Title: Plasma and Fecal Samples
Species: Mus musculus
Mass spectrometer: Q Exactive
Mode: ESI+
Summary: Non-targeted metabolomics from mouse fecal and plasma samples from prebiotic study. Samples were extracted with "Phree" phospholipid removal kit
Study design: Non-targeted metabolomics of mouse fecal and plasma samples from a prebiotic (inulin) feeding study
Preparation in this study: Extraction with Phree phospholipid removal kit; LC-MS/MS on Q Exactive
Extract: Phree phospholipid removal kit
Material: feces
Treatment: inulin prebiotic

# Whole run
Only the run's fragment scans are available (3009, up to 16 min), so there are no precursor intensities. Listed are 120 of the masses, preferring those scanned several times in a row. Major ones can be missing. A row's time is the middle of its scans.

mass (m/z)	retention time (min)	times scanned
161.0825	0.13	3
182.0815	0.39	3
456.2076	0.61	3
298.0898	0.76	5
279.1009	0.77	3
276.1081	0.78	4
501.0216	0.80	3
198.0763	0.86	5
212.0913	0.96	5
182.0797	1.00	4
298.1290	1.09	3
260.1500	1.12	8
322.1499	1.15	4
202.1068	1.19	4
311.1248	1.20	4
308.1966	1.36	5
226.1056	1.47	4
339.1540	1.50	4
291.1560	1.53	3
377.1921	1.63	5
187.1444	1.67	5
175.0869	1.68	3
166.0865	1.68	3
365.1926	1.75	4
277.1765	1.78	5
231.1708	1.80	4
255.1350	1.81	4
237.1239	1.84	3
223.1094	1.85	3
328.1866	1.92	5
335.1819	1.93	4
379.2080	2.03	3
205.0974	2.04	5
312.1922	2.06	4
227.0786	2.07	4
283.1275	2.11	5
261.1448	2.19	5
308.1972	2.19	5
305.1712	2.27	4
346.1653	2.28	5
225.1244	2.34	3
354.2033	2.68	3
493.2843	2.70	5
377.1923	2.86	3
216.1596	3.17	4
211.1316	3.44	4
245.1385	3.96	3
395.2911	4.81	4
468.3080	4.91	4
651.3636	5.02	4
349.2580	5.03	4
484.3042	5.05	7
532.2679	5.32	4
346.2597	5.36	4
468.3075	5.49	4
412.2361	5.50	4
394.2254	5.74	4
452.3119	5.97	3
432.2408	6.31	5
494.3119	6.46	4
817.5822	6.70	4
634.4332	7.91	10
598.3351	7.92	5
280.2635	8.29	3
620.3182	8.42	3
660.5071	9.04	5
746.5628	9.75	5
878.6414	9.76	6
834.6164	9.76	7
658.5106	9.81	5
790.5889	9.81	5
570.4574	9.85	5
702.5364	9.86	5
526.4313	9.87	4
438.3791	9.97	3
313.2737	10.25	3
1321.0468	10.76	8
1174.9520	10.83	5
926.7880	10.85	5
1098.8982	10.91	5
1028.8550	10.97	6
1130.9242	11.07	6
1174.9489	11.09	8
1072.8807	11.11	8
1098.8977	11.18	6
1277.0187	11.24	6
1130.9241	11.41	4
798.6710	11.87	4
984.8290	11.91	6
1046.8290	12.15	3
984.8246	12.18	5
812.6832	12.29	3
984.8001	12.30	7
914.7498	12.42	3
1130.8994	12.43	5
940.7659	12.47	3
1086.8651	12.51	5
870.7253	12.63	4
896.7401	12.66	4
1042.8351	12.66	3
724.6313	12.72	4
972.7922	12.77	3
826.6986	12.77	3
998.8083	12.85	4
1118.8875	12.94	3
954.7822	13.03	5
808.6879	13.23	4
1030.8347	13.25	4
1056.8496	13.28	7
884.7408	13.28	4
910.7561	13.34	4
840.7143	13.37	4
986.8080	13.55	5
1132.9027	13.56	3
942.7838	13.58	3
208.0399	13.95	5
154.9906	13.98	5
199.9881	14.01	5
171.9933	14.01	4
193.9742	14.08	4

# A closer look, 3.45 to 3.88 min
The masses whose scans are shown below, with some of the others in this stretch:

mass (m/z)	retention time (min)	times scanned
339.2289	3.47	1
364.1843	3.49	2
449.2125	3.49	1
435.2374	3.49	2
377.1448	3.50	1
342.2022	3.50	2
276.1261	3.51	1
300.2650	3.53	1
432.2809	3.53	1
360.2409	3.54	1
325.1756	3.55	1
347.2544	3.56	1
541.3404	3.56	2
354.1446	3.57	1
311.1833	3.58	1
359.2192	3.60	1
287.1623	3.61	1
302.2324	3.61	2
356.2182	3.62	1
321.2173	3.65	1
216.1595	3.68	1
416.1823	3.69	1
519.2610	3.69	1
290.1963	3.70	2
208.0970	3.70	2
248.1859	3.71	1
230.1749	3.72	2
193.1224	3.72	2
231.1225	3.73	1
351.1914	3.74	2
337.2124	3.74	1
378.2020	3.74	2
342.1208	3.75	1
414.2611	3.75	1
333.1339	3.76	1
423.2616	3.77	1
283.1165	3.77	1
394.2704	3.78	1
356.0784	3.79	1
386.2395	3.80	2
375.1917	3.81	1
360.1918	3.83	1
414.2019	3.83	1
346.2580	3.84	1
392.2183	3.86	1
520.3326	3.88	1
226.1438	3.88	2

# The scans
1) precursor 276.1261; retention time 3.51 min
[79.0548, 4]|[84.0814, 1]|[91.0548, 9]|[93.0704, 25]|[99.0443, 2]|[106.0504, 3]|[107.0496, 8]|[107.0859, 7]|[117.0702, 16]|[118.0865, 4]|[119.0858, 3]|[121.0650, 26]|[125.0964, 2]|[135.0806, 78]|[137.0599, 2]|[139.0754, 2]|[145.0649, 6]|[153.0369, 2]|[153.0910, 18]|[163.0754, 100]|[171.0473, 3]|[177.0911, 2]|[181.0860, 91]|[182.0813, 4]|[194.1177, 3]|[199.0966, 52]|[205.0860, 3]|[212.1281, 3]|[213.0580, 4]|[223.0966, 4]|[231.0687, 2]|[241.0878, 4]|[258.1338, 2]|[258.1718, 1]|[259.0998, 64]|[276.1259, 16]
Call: Ion formula C12H22NO4S+; adduct and structure open.
Peak assignments:
  79.0548 C6H7+
  91.0548 C7H7+
  93.0704 C7H9+
  107.0496 C7H7O+
  107.0859 C8H11+
  117.0702 C9H9+
  121.0650 C8H9O+
  135.0806 C9H11O+
  145.0649 C10H9O+
  153.0910 C9H13O2+
  163.0754 C10H11O2+
  181.0860 C10H13O3+
  199.0966 C10H15O4+ (C2H7NS lost)
  213.0580 C10H13O3S+
  259.0998 C12H19O4S+ (NH3 lost)
  276.1259 C12H22NO4S+ (precursor)

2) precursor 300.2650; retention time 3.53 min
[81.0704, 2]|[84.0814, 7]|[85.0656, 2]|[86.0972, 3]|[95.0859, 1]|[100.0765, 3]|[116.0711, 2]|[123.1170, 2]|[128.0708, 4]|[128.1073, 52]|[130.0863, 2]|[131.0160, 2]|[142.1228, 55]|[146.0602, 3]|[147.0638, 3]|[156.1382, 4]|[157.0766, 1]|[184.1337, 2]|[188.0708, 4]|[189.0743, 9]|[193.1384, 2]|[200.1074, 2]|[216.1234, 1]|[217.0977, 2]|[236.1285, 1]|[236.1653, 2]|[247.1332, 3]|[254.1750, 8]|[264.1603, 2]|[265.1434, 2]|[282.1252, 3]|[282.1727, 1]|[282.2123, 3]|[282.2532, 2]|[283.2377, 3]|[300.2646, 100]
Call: Candidate ion formulas, none certain: C16H34N3O2+, score 0.85. Top candidate: [M+H]+ of C16H33N3O2. Assuming C16H34N3O2+: peaks explained: 283.2377 C16H31N2O2+, 156.1382 C9H18NO+, 142.1228 C8H16NO+, 128.1073 C7H14NO+, 128.0708 C6H10NO2+, 100.0765 C5H10NO+, 86.0972 C5H12N+, 84.0814 C5H10N+.

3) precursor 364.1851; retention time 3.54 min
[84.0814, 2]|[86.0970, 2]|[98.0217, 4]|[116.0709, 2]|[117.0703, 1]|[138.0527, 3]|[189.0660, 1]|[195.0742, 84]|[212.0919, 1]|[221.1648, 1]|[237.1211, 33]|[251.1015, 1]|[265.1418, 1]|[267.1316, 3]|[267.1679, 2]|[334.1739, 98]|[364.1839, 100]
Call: Best ion formula, uncertain: C16H27N3NaO5+.
Peak assignments:
  195.0742 C7H12N2NaO3+
  237.1211 C10H18N2NaO3+
  334.1739 C15H25N3NaO4+ (CH2O lost)
  364.1839 C16H27N3NaO5+ (precursor)

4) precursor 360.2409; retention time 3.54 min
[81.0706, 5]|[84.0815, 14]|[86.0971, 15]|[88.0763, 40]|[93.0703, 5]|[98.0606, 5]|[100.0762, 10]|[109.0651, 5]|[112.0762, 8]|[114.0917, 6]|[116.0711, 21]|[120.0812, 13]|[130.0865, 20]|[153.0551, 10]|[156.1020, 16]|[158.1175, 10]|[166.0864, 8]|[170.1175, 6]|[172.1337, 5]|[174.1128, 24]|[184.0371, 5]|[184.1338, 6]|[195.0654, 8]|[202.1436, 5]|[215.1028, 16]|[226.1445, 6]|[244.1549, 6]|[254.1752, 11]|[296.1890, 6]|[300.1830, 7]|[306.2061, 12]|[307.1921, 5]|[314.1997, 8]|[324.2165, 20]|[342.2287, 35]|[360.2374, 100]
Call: Precursor loses C2H6O to 314.1997. Low-mass fragments fit 172.1337 C9H18NO2+, 153.0551 C8H9O3+, 130.0865 C6H12NO2+, 120.0812 C8H10N+, 116.0711 C5H10NO2+, 114.0917 C6H12NO+, 112.0762 C6H10NO+, 109.0651 C7H9O+, 100.0762 C5H10NO+, 98.0606 C5H8NO+, 93.0703 C7H9+, 88.0763 C4H10NO+, 86.0971 C5H12N+, 84.0815 C5H10N+, 81.0706 C6H9+. Commonly read as 120.0812 (phenylalanine immonium), 86.0971 (leucine or isoleucine immonium), 84.0815 (lysine or pipecolate immonium), though other structures fit.

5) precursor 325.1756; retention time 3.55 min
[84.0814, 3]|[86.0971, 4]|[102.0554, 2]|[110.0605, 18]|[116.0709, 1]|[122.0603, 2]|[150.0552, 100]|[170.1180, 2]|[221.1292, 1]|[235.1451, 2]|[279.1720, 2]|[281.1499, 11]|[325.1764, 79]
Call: Best ion formula, uncertain: C16H25N2O5+. This ion alone may not settle the call.
Peak assignments:
  86.0971 C5H12N+
  110.0605 C6H8NO+
  150.0552 C8H8NO2+
  281.1499 C14H21N2O4+ (C2H4O lost)
  325.1764 C16H25N2O5+ (precursor)

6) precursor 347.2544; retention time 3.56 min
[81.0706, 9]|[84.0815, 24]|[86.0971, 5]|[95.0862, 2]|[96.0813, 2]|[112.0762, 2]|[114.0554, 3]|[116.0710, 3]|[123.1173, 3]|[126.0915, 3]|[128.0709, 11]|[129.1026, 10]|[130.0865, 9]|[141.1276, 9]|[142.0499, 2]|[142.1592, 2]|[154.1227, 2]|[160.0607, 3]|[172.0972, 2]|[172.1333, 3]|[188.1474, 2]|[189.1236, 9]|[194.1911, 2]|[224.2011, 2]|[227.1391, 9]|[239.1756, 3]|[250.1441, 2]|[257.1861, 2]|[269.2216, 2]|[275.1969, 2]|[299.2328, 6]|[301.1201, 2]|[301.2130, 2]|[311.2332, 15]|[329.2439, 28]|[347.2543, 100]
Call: Best ion formula, uncertain: C17H35N2O5+.
Peak assignments:
  81.0706 C6H9+
  84.0815 C5H10N+
  86.0971 C5H12N+
  95.0862 C7H11+
  96.0813 C6H10N+
  112.0762 C6H10NO+
  114.0554 C5H8NO2+
  116.0710 C5H10NO2+
  123.1173 C9H15+
  126.0915 C7H12NO+
  128.0709 C6H10NO2+
  129.1026 C6H13N2O+
  130.0865 C6H12NO2+
  141.1276 C9H17O+
  142.0499 C6H8NO3+
  142.1592 C9H20N+
  154.1227 C9H16NO+
  160.0607 C6H10NO4+
  172.0972 C8H14NO3+
  172.1333 C9H18NO2+
  189.1236 C8H17N2O3+
  194.1911 C13H24N+
  224.2011 C14H26NO+
  257.1861 C13H25N2O3+ (C4H10O2 lost)
  269.2216 C15H29N2O2+ (C2H6O3 lost)
  275.1969 C13H27N2O4+ (C4H8O lost)
  299.2328 C16H31N2O3+ (CH4O2 lost)
  301.2130 C15H29N2O4+ (C2H6O lost)
  311.2332 C17H31N2O3+ (2 H2O lost)
  329.2439 C17H33N2O4+ (H2O lost)
  347.2543 C17H35N2O5+ (precursor)
Ranked candidates for C17H34N2O5 [M+H]+:
  N(2)-acetyl-N(6)-(1,4-dihydroxynonan-3-yl)-lysine, CCCCCC(O)C(CCO)NCCCCC(NC(C)=O)C(=O)O, p=0.48
  something else, p=0.52

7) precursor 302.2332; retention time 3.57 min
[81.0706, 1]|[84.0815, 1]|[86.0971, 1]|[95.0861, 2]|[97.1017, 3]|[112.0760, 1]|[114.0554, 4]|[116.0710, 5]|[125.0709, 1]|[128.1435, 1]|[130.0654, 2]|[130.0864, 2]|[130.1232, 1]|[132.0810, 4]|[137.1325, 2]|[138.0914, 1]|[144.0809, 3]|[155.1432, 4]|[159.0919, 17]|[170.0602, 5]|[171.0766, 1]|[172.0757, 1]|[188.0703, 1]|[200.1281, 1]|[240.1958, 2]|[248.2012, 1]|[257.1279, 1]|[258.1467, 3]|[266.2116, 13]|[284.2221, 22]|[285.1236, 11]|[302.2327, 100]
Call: C16H32NO4+; most likely C16H31NO4 as [M+H]+. No structure assigned.
Peak assignments:
  81.0706 C6H9+
  86.0971 C5H12N+
  95.0861 C7H11+
  97.1017 C7H13+
  112.0760 C6H10NO+
  114.0554 C5H8NO2+
  116.0710 C5H10NO2+
  130.0654 C9H8N+
  130.0864 C6H12NO2+
  132.0810 C9H10N+
  137.1325 C10H17+
  144.0809 C10H10N+
  155.1432 C10H19O+
  200.1281 C10H18NO3+
  240.1958 C14H26NO2+ (C2H6O2 lost)
  248.2012 C16H26NO+ (3 H2O lost)
  266.2116 C16H28NO2+ (2 H2O lost)
  284.2221 C16H30NO3+ (H2O lost)
  302.2327 C16H32NO4+ (precursor)

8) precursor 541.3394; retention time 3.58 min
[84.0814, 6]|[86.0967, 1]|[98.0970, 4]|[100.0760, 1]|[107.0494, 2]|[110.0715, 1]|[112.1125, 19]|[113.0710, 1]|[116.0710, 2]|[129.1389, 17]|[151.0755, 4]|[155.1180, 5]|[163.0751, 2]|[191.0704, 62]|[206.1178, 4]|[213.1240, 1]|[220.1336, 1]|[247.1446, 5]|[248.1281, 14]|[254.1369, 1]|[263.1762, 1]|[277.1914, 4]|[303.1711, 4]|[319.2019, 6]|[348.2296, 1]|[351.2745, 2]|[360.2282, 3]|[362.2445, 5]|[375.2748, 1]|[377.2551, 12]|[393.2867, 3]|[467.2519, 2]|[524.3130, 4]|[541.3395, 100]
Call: C30H45N4O5+; most likely C30H44N4O5 as [M+H]+. No structure assigned.
Peak assignments:
  84.0814 C5H10N+
  98.0970 C6H12N+
  112.1125 C7H14N+
  129.1389 C7H17N2+
  151.0755 C9H11O2+
  155.1180 C8H15N2O+
  191.0704 C11H11O3+
  206.1178 C12H16NO2+
  247.1446 C14H19N2O2+
  248.1281 C14H18NO3+
  277.1914 C16H25N2O2+
  303.1711 C17H23N2O3+
  319.2019 C18H27N2O3+
  360.2282 C20H30N3O3+
  362.2445 C20H32N3O3+
  377.2551 C20H33N4O3+
  393.2867 C21H37N4O3+
  524.3130 C30H42N3O5+ (NH3 lost)
  541.3395 C30H45N4O5+ (precursor)

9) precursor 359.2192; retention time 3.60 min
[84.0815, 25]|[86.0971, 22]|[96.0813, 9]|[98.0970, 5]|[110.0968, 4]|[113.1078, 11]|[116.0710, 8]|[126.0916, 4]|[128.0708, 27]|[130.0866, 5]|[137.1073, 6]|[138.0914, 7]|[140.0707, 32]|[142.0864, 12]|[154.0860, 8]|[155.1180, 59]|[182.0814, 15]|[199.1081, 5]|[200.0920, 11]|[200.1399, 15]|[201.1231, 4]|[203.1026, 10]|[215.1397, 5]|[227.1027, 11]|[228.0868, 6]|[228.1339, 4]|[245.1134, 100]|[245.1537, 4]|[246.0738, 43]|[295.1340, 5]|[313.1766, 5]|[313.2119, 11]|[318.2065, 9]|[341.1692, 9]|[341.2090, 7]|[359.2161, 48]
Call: C17H31N2O6+; most likely C17H30N2O6 as [M+H]+. No structure assigned. Likely class: Carboxylic acids and derivatives.
Peak assignments:
  84.0815 C5H10N+
  86.0971 C5H12N+
  96.0813 C6H10N+
  98.0970 C6H12N+
  110.0968 C7H12N+
  113.1078 C6H13N2+
  116.0710 C5H10NO2+
  126.0916 C7H12NO+
  128.0708 C6H10NO2+
  130.0866 C6H12NO2+
  137.1073 C8H13N2+
  138.0914 C8H12NO+
  140.0707 C7H10NO2+
  142.0864 C7H12NO2+
  154.0860 C8H12NO2+
  155.1180 C8H15N2O+
  182.0814 C9H12NO3+
  199.1081 C9H15N2O3+
  200.0920 C9H14NO4+
  201.1231 C9H17N2O3+
  203.1026 C8H15N2O4+
  215.1397 C10H19N2O3+
  227.1027 C10H15N2O4+
  228.0868 C10H14NO5+
  245.1134 C10H17N2O5+
  245.1537 C16H21O2+
  313.1766 C15H25N2O5+ (C2H6O lost)
  313.2119 C16H29N2O4+ (CH2O2 lost)
  341.2090 C17H29N2O5+ (H2O lost)
  359.2161 C17H31N2O6+ (precursor)

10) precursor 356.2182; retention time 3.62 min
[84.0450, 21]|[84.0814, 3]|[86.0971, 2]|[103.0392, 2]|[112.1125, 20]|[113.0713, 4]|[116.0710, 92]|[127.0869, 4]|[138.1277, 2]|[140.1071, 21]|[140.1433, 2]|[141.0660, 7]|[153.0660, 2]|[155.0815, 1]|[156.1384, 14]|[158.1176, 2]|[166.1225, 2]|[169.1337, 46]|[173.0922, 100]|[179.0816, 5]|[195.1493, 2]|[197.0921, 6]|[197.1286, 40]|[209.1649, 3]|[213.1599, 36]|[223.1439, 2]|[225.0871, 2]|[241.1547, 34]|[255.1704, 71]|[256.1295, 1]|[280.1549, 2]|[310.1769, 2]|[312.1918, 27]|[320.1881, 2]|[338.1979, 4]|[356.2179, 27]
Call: Best ion formula, uncertain: C17H30N3O5+.
Peak assignments:
  84.0450 C4H6NO+
  112.1125 C7H14N+
  113.0713 C5H9N2O+
  116.0710 C5H10NO2+
  127.0869 C6H11N2O+
  140.1071 C8H14NO+
  141.0660 C6H9N2O2+
  156.1384 C9H18NO+
  169.1337 C9H17N2O+
  173.0922 C7H13N2O3+
  179.0816 C9H11N2O2+
  197.0921 C9H13N2O3+
  197.1286 C10H17N2O2+
  213.1599 C11H21N2O2+
  241.1547 C12H21N2O3+
  255.1704 C13H23N2O3+
  312.1918 C15H26N3O4+ (C2H4O lost)
  356.2179 C17H30N3O5+ (precursor)

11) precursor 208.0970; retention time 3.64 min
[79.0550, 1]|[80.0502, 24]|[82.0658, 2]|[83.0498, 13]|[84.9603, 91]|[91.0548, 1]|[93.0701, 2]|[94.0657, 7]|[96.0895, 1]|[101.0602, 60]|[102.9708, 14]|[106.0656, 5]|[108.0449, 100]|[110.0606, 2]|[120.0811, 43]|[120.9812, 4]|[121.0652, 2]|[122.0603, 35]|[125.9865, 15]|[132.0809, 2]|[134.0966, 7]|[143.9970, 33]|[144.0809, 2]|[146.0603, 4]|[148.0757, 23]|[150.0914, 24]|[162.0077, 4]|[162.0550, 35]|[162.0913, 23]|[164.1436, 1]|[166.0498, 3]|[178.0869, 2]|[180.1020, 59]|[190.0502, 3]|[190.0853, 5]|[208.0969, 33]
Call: Ion formula C11H14NO3+; adduct and structure open.
Peak assignments:
  80.0502 C5H6N+
  83.0498 C5H7O+
  94.0657 C6H8N+
  101.0602 C5H9O2+
  106.0656 C7H8N+
  108.0449 C6H6NO+
  120.0811 C8H10N+ (C3H4O3 lost)
  122.0603 C7H8NO+ (C4H6O2 lost)
  134.0966 C9H12N+ (C2H2O3 lost)
  148.0757 C9H10NO+ (C2H4O2 lost)
  150.0914 C9H12NO+ (C2H2O2 lost)
  162.0550 C9H8NO2+ (C2H6O lost)
  162.0913 C10H12NO+ (CH2O2 lost)
  180.1020 C10H14NO2+ (CO lost)
  208.0969 C11H14NO3+ (precursor)
Ranked candidates:
  5-[2-formyl-5-(hydroxymethyl)pyrrol-1-yl]pentanoic acid, O=Cc1ccc(CO)n1CCCCC(=O)O as [M+H-H2O]+ (in silico), p=0.06
  CC(C)C1C(=O)OCc2ccc(C=O)n21 as [M+H]+, p=0.06
  CC(CC(=O)O)Cn1c(C=O)ccc1CO as [M+H-H2O]+ (in silico), p=0.03
  something else, p=0.85

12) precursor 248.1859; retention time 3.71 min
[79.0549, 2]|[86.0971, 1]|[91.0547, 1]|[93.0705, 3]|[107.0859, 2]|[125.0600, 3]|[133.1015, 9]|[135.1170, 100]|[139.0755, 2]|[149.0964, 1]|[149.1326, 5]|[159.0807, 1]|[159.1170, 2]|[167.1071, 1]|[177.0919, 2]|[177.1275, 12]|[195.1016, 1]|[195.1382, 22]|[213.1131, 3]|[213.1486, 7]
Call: C12H26NO4+; most likely C12H22O4 as [M+NH4]+. No structure assigned.
Peak assignments:
  133.1015 C10H13+
  135.1170 C10H15+
  149.1326 C11H17+
  177.1275 C12H17O+
  195.1382 C12H19O2+ (2 H2O + NH3 lost)
  213.1486 C12H21O3+ (H2O + NH3 lost)

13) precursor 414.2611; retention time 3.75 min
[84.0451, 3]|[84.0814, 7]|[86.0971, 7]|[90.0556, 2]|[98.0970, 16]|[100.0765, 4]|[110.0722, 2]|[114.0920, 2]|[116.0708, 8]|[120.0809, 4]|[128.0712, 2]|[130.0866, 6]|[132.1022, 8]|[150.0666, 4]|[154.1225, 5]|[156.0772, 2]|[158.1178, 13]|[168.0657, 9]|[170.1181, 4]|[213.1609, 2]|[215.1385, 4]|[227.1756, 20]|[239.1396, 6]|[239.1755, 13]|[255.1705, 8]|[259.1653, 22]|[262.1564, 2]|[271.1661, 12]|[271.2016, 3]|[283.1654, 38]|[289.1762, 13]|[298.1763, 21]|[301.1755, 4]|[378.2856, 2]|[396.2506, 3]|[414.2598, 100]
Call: Low-mass fragments fit 170.1181 C9H16NO2+, 158.1178 C8H16NO2+, 132.1022 C6H14NO2+, 130.0866 C6H12NO2+, 120.0809 C8H10N+, 116.0708 C5H10NO2+, 114.0920 C6H12NO+, 100.0765 C5H10NO+, 98.0970 C6H12N+, 86.0971 C5H12N+, 84.0814 C5H10N+, 84.0451 C4H6NO+. Commonly read as 86.0971 (leucine or isoleucine immonium), 84.0814 (lysine or pipecolate immonium), though other structures fit. Candidate ion formulas, none certain: C20H36N3O6+, score 0.23.

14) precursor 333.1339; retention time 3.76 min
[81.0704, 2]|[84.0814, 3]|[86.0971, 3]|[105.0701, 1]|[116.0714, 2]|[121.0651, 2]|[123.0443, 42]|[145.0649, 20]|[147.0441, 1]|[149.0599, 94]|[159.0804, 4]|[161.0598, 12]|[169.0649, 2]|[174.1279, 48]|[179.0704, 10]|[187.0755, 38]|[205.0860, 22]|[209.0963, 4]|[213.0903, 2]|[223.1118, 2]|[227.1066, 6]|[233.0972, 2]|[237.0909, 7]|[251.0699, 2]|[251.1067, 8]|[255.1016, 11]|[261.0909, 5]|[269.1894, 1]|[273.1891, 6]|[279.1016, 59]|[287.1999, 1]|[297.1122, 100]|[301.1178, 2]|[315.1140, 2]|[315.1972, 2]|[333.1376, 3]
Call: Ion formula C18H21O6+; adduct and structure open.
Peak assignments:
  123.0443 C7H7O2+
  145.0649 C10H9O+
  149.0599 C9H9O2+
  161.0598 C10H9O2+
  179.0704 C10H11O3+
  187.0755 C12H11O2+
  205.0860 C12H13O3+
  227.1066 C15H15O2+
  237.0909 C16H13O2+
  251.1067 C17H15O2+
  255.1016 C16H15O3+ (C2H6O3 lost)
  261.0909 C18H13O2+
  279.1016 C18H15O3+ (3 H2O lost)
  297.1122 C18H17O4+ (2 H2O lost)
  333.1376 C18H21O6+ (precursor)

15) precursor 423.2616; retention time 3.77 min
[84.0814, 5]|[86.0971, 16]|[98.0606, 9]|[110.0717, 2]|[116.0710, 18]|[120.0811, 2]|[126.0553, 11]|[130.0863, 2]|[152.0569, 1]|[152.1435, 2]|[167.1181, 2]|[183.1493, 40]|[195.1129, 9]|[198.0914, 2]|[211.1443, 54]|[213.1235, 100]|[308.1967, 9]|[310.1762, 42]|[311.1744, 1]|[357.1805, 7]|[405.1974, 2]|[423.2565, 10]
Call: C21H35N4O5+; most likely C21H34N4O5 as [M+H]+. No structure assigned. Likely class: Polypeptides.
Peak assignments:
  84.0814 C5H10N+
  86.0971 C5H12N+
  98.0606 C5H8NO+
  116.0710 C5H10NO2+
  126.0553 C6H8NO2+
  183.1493 C10H19N2O+
  195.1129 C10H15N2O2+
  211.1443 C11H19N2O2+
  213.1235 C10H17N2O3+
  308.1967 C16H26N3O3+
  310.1762 C15H24N3O4+
  423.2565 C21H35N4O5+ (precursor)
Ranked candidates for C21H34N4O5 [M+H]+:
  CC(C)CC(N)C(=O)N1CCCC1C(=O)N1CCCC1C(=O)N1CCCC1C(=O)O (in silico), p=0.12
  CCC(C)C(N)C(=O)N1CCCC1C(=O)N1CCCC1C(=O)N1CCCC1C(=O)O (in silico), p=0.09
  something else, p=0.79

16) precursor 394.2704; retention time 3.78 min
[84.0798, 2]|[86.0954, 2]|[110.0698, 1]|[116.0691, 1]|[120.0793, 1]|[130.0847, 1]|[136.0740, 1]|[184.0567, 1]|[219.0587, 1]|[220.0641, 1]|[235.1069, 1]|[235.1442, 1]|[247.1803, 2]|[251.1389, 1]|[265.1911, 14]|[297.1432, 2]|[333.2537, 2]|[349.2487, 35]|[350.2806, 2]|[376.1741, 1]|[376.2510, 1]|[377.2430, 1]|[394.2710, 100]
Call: Best ion formula, uncertain: C21H36N3O4+.
Peak assignments:
  247.1803 C15H23N2O+
  265.1911 C15H25N2O2+
  333.2537 C20H33N2O2+ (CH3NO2 lost)
  349.2487 C20H33N2O3+ (CH3NO lost)
  350.2806 C20H36N3O2+ (CO2 lost)
  394.2710 C21H36N3O4+ (precursor)

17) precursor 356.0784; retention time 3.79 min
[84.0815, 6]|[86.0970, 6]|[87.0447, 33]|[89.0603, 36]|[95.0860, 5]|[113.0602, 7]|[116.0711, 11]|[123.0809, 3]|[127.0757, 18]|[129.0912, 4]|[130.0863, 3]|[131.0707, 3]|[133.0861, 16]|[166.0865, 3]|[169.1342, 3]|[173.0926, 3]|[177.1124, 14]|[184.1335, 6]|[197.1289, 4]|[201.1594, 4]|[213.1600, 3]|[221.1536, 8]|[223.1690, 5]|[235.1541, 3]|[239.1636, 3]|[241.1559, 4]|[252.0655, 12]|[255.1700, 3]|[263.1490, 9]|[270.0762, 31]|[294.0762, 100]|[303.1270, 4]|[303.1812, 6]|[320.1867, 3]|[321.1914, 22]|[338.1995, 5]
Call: Low-mass fragments fit 133.0861 C6H13O3+, 127.0757 C7H11O2+, 116.0711 C5H10NO2+, 113.0602 C6H9O2+, 89.0603 C4H9O2+, 87.0447 C4H7O2+, 86.0970 C5H12N+, 84.0815 C5H10N+. Commonly read as 133.0861 (polyethylene glycol unit), 89.0603 (polyethylene glycol unit), though other structures fit. Candidate ion formulas, none certain: C15H18NO7S+, score 0.24.

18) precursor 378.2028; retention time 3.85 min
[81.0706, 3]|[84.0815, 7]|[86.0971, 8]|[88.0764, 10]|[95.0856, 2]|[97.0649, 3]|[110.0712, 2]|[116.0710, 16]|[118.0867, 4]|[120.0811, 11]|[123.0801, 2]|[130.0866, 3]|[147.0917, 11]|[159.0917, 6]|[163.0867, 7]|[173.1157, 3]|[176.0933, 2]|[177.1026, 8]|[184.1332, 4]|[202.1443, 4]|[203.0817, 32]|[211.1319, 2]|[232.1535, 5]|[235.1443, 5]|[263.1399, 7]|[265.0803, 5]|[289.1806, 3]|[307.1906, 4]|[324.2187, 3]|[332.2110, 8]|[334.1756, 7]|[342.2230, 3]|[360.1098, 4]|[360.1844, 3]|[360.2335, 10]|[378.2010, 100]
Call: Best ion formula, uncertain: C19H28N3O5+. This ion alone may not settle the call.
Peak assignments:
  81.0706 C6H9+
  84.0815 C5H10N+
  86.0971 C5H12N+
  88.0764 C4H10NO+
  95.0856 C7H11+
  97.0649 C6H9O+
  110.0712 C5H8N3+
  116.0710 C5H10NO2+
  118.0867 C5H12NO2+
  120.0811 C8H10N+
  123.0801 C8H11O+
  130.0866 C6H12NO2+
  147.0917 C9H11N2+
  159.0917 C10H11N2+
  163.0867 C9H11N2O+
  177.1026 C10H13N2O+
  184.1332 C10H18NO2+
  202.1443 C10H20NO3+
  203.0817 C11H11N2O2+
  235.1443 C13H19N2O2+
  263.1399 C14H19N2O3+
  289.1806 C18H25O3+ (CH3N3O2 lost)
  307.1906 C18H27O4+ (CHN3O lost)
  334.1756 C17H24N3O4+ (C2H4O lost)
  378.2010 C19H28N3O5+ (precursor)

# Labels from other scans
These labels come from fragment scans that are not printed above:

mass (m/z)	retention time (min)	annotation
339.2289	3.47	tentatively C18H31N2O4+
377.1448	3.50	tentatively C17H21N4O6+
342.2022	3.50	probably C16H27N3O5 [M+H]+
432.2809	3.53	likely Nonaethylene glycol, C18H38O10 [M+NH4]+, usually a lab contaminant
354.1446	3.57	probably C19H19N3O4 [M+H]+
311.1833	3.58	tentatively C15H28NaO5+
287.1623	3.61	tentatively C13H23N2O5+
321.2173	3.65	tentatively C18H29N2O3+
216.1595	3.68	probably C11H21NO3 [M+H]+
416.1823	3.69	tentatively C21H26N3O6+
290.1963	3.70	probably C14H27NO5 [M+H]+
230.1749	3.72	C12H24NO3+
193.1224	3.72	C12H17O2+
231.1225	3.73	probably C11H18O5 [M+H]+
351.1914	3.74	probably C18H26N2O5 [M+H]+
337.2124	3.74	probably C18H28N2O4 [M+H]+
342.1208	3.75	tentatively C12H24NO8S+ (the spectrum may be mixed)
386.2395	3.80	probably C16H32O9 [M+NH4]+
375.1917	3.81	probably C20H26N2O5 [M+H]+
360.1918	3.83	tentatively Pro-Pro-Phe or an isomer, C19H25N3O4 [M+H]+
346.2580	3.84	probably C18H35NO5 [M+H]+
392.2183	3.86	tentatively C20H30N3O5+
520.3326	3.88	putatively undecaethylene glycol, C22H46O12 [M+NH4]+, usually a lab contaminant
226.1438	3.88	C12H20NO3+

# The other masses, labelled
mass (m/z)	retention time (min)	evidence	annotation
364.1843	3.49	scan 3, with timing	probably [M+Na]+ of the molecule that gives 342.2022 (C16H27N3O5)
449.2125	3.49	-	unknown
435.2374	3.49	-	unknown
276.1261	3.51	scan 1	C12H22NO4S+
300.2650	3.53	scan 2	unknown
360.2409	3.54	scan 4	unknown
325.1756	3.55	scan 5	tentatively C16H25N2O5+
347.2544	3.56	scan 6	tentatively C17H35N2O5+
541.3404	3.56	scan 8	probably C30H44N4O5 [M+H]+
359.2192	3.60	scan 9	probably C17H30N2O6 [M+H]+
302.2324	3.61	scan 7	probably C16H31NO4 [M+H]+
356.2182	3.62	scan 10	tentatively C17H30N3O5+
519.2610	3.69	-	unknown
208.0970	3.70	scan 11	C11H14NO3+
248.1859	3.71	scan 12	probably C12H22O4 [M+NH4]+
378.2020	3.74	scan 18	tentatively C19H28N3O5+
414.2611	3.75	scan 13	unknown
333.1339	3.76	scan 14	C18H21O6+
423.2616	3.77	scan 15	probably C21H34N4O5 [M+H]+
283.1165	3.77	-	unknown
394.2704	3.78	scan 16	tentatively C21H36N3O4+
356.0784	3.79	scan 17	unknown
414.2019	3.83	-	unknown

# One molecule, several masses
- At 3.50 min, 2 masses probably come from one molecule, C16H27N3O5: 342.2022 [M+H]+ and 364.1843 [M+Na]+.